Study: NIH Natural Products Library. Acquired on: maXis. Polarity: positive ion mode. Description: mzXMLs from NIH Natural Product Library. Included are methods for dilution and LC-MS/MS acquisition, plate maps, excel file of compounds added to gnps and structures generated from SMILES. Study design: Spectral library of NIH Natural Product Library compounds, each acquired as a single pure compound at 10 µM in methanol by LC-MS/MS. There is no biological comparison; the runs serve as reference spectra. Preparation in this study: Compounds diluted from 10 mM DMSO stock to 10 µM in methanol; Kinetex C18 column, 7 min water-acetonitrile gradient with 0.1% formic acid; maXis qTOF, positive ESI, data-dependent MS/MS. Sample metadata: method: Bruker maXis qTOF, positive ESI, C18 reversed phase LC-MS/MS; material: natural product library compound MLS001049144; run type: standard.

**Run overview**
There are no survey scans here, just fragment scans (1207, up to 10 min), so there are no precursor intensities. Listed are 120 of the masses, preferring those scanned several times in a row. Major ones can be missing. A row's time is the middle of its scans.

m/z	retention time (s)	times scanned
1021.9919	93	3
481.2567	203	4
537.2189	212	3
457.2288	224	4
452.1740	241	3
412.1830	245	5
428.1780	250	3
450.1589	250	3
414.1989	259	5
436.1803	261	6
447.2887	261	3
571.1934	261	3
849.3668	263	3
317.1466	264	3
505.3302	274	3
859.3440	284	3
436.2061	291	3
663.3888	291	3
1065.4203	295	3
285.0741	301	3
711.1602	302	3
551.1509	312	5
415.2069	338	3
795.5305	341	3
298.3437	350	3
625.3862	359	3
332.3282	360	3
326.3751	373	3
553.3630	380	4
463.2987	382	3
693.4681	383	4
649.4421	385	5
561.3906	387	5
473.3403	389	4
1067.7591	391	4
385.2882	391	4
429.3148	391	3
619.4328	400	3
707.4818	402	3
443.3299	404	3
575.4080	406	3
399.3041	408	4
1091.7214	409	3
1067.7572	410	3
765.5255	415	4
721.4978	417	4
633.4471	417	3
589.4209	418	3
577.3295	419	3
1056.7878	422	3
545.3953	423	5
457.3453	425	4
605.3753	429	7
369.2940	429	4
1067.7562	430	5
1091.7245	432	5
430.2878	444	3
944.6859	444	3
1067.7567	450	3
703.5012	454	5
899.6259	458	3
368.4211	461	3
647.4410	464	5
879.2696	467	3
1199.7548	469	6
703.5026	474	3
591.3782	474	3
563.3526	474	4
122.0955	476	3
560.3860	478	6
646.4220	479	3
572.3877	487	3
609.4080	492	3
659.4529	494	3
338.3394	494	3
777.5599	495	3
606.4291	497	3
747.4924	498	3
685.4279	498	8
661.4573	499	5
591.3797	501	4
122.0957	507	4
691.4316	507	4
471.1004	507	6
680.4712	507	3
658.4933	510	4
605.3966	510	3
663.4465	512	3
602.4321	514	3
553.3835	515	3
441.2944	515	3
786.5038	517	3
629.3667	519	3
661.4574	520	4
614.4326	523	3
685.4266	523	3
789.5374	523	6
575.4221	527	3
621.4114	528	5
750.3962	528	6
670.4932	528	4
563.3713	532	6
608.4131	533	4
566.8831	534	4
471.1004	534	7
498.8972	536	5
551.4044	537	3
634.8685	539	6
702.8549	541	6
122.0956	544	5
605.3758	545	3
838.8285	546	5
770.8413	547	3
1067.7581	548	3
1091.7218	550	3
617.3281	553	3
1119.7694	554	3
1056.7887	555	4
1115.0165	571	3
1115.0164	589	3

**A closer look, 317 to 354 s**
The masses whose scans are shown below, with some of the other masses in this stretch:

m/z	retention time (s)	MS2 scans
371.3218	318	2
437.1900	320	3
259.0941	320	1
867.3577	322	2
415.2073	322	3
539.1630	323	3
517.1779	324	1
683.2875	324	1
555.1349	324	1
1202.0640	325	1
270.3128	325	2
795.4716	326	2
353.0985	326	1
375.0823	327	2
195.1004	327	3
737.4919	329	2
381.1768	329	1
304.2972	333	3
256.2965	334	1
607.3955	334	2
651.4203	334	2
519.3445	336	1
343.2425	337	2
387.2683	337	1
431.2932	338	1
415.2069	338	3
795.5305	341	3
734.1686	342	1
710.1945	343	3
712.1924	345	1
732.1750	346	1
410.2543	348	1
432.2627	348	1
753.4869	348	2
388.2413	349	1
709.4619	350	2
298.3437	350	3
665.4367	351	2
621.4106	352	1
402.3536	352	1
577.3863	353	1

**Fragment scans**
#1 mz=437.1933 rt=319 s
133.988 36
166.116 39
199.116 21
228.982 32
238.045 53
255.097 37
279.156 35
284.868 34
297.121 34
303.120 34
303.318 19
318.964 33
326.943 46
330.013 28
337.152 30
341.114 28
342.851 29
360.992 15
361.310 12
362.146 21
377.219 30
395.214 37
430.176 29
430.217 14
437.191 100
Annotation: Tentative composition C24H30NaO6+. A better scan would help confirm this. Some main peaks are unassigned, so the spectrum may be mixed.

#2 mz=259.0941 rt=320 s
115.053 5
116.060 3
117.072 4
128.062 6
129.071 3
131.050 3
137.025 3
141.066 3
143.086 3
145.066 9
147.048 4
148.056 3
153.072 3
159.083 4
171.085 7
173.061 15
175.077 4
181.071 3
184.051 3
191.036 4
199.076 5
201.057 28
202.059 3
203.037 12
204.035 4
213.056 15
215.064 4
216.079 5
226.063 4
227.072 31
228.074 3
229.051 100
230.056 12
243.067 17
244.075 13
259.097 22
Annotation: C15H14O4, seen as [M+H]+. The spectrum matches Xanthoxyletin, c1(OC)c2c(cc3oc(=O)ccc13)OC(C)(C)C=C2 (MSI level 2).
Peaks: 259.097 C15H15O4+ precursor | 243.067 C14H11O4+ loss of CH4 | 229.051 C13H9O4+ loss of C2H6 | 227.072 C14H11O3+ loss of CH4O | 213.056 C13H9O3+ loss of C2H6O | 201.057 C12H9O3+ loss of C3H6O | 199.076 C13H11O2+ loss of C2H4O2 | 173.061 C11H9O2+ loss of C4H6O2 | 153.072 C12H9+ | 145.066 C10H9O+ | 143.086 C11H11+ | 131.050 C9H7O+ | 129.071 C10H9+ | 115.053 C9H7+

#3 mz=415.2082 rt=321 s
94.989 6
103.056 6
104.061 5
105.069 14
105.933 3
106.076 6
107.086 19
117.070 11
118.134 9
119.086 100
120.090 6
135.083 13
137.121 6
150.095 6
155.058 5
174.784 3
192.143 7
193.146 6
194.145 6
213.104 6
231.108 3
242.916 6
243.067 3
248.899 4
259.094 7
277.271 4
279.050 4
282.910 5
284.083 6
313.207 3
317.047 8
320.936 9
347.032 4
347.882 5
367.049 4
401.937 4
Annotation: Likely formula C22H32O6 ([M+Na]+, ion C22H32NaO6+).
Peaks: 259.094 C13H16NaO4+ | 193.146 C9H21O4+ | 119.086 C9H11+ | 117.070 C9H9+ | 107.086 C8H11+ | 103.056 C8H7+
Structure candidates for C22H32O6 [M+Na]+, most likely first: CC(=O)OC1(C)C(OC(=O)C2(C)OC2C)CCC2(C)CC(=O)C(=C(C)C)CC21 (43%) | something else (57%)

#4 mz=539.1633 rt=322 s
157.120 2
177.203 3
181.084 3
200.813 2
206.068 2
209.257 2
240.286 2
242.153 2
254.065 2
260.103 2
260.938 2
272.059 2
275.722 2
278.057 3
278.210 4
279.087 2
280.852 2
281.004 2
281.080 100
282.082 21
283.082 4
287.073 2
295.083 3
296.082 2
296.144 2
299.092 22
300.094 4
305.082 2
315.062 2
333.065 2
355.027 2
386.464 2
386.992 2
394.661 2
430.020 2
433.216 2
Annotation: Elutes with scan 2, and together they fit one molecule, C15H14O4, as [M+H]+ there and [2M+Na]+ here. The ion is then C30H28NaO8+.

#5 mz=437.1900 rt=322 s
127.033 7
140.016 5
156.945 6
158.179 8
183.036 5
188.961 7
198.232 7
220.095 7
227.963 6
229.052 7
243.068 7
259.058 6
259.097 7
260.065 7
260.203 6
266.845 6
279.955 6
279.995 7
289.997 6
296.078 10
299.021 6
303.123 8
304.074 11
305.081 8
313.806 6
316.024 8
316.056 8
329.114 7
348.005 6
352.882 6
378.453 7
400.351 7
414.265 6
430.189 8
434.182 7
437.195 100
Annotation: Appears at about the same time as scan 3, and the two masses fit one molecule, C22H32O6, as [M+Na]+ there and [M+2Na-H]+ here. Without that clue: Tentative composition C24H30NaO6+. A better scan would help confirm this.

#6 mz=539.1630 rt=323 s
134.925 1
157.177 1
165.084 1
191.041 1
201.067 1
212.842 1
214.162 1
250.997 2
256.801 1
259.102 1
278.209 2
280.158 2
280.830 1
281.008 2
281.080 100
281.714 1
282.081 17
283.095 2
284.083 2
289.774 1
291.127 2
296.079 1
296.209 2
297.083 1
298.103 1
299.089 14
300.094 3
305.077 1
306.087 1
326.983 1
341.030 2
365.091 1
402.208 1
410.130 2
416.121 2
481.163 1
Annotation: Appears at about the same time as scan 2, and the two masses fit one molecule, C15H14O4, as [M+H]+ there and [2M+Na]+ here. That would make the ion C30H28NaO8+.
Structure candidates for C15H14O4 [2M+Na]+, most likely first: Xanthoxyletin, COc1c2c(cc3oc(=O)ccc13)OC(C)(C)C=C2 (19%) | Luvangetin, COc1c2c(cc3ccc(=O)oc13)C=CC(C)(C)O2 (8%) | Yangonin, COc1ccc(C=Cc2cc(OC)cc(=O)o2)cc1 (6%) | 5-Methoxyseselin, COc1cc2c(c3oc(=O)ccc13)C=CC(C)(C)O2 (5%) | something else (62%)

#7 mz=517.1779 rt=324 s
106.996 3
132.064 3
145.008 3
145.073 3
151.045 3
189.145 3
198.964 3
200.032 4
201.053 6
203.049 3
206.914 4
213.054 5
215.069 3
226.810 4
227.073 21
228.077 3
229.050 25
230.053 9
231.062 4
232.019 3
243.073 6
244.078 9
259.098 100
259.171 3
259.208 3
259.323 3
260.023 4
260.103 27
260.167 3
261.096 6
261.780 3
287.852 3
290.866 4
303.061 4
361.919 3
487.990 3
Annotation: Elutes with scan 2, and together they fit one molecule, C15H14O4, as [M+H]+ there and [2M+H]+ here. Going by this scan only: Formula candidates: C20H29N4O12+, score 0.09.

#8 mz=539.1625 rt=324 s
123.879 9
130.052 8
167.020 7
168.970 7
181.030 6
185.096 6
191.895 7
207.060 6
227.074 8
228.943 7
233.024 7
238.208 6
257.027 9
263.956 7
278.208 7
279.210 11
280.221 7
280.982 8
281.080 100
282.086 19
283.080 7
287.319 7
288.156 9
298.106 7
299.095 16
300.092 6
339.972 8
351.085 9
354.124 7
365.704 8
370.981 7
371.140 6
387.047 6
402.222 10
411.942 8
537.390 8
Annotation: Comes out with scan 2, and together they fit one molecule, C15H14O4, as [M+H]+ there and [2M+Na]+ here. That would make the ion C30H28NaO8+.
Peaks: 299.095 C17H15O5+ | 167.020 C4H7O7+

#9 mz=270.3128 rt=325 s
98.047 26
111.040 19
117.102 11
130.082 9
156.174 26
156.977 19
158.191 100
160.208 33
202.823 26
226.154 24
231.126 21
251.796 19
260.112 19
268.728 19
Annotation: Tentative composition C18H40N+. A better scan would help confirm this.

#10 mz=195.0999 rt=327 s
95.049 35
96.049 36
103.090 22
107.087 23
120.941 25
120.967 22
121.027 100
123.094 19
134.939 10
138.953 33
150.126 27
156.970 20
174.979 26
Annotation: The ion is C11H15O3+. A better scan would help confirm this. Some main peaks are unassigned, so the spectrum may be mixed.

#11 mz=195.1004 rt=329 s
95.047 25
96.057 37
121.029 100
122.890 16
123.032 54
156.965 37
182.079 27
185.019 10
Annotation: Tentative composition C11H15O3+. Some main peaks are unassigned, so the spectrum may be mixed.

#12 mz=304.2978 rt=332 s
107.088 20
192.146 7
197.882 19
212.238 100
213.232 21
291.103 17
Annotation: Tentative composition C21H38N+. Likely class: Benzene and substituted derivatives.
Peaks: 212.238 C14H30N+ loss of C7H8 | 107.088 C8H11+

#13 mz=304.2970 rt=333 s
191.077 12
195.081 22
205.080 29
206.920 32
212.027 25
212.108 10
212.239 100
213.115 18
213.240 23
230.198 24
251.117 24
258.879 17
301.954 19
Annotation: The ion is C21H38N+. A better scan would help confirm this. Some main peaks are unassigned, so the spectrum may be mixed.

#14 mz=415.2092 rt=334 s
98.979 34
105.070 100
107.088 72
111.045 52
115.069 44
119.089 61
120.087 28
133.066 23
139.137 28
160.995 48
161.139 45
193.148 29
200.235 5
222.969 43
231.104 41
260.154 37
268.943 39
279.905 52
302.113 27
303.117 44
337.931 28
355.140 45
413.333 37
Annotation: Tentative composition C24H31O6+. A better scan would help confirm this. Some main peaks are unassigned, so the spectrum may be mixed.

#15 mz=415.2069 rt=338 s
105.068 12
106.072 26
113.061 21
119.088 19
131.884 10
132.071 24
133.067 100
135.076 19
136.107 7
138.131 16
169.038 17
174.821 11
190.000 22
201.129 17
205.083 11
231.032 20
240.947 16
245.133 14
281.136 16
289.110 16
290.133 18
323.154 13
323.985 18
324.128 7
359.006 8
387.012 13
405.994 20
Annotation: Tentative composition C24H31O6+. A better scan would help confirm this. Some main peaks are unassigned, so the spectrum may be mixed.

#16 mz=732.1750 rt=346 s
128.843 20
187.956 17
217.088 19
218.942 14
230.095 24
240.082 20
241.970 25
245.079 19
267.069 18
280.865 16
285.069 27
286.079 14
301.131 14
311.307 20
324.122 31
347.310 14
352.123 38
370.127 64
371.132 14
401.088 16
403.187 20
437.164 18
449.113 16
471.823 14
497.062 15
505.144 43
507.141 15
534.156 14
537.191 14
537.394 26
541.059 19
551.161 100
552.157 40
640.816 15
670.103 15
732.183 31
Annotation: Formula candidates: C33H34NO18+, score 0.42.

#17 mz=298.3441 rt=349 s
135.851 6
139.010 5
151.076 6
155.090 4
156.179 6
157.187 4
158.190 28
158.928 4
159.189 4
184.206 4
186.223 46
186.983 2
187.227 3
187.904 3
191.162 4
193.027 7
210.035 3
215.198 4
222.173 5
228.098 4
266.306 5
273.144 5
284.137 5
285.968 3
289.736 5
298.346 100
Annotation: Tentative composition C20H44N+. Likely class: Organonitrogen compounds. A better scan would help confirm this.
Peaks: 298.346 C20H44N+ precursor | 186.223 C12H28N+ | 184.206 C12H26N+ | 158.190 C10H24N+

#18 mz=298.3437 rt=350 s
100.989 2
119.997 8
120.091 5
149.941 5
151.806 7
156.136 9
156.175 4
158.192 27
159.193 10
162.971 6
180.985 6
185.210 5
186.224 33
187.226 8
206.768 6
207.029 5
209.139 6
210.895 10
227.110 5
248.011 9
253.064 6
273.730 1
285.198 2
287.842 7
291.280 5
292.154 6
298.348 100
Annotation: Tentative composition C20H44N+. A better scan would help confirm this.

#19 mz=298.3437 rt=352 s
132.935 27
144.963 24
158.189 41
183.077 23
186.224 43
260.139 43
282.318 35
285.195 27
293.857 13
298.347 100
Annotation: Tentative composition C20H44N+. A better scan would help confirm this.

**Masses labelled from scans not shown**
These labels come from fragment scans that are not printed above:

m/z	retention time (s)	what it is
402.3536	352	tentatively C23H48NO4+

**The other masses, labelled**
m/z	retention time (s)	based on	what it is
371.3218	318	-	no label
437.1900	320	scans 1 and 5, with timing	tentatively C24H30NaO6+ (the spectrum may be mixed), though it may just be [M+2Na-H]+ of the molecule that gives 415.2073 (C22H32O6)
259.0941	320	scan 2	putatively Xanthoxyletin, C15H14O4 [M+H]+
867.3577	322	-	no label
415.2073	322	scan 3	probably C22H32O6 [M+Na]+
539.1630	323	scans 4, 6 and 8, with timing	probably [2M+Na]+ of the molecule that gives 259.0941 (putatively Xanthoxyletin)
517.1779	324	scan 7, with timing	probably [2M+H]+ of the molecule that gives 259.0941 (putatively Xanthoxyletin)
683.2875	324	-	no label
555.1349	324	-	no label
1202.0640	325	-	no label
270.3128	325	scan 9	tentatively C18H40N+
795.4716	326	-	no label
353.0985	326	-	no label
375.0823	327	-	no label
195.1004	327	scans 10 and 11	probably C11H15O3+ (the spectrum may be mixed)
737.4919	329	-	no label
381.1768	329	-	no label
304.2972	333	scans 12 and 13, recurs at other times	tentatively C21H38N+ (perhaps background, or a peak's tail)
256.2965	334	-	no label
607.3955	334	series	probably a PEG-type polymer or detergent, in a series with steps of C2H4O
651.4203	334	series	probably a PEG-type polymer or detergent, in a series with steps of C2H4O
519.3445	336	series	probably a PEG-type polymer or detergent, in a series with steps of C2H4O
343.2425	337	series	probably a PEG-type polymer or detergent, in a series with steps of C2H4O
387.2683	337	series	probably a PEG-type polymer or detergent, in a series with steps of C2H4O
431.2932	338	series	probably a PEG-type polymer or detergent, in a series with steps of C2H4O
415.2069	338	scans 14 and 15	tentatively C24H31O6+ (the spectrum may be mixed)
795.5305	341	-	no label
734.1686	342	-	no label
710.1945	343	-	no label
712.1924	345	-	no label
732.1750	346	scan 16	no label
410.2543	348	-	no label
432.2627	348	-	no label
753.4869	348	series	probably a PEG-type polymer or detergent, in a series with steps of C2H4O
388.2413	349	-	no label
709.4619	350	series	probably a PEG-type polymer or detergent, in a series with steps of C2H4O
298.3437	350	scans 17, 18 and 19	tentatively C20H44N+
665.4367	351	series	probably a PEG-type polymer or detergent, in a series with steps of C2H4O
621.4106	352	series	probably a PEG-type polymer or detergent, in a series with steps of C2H4O
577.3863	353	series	probably a PEG-type polymer or detergent, in a series with steps of C2H4O

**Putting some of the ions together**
- At 320 s, 3 masses probably come from one molecule, putatively Xanthoxyletin (C15H14O4): 259.0941 [M+H]+, 517.1779 [2M+H]+ and 539.1630 [2M+Na]+.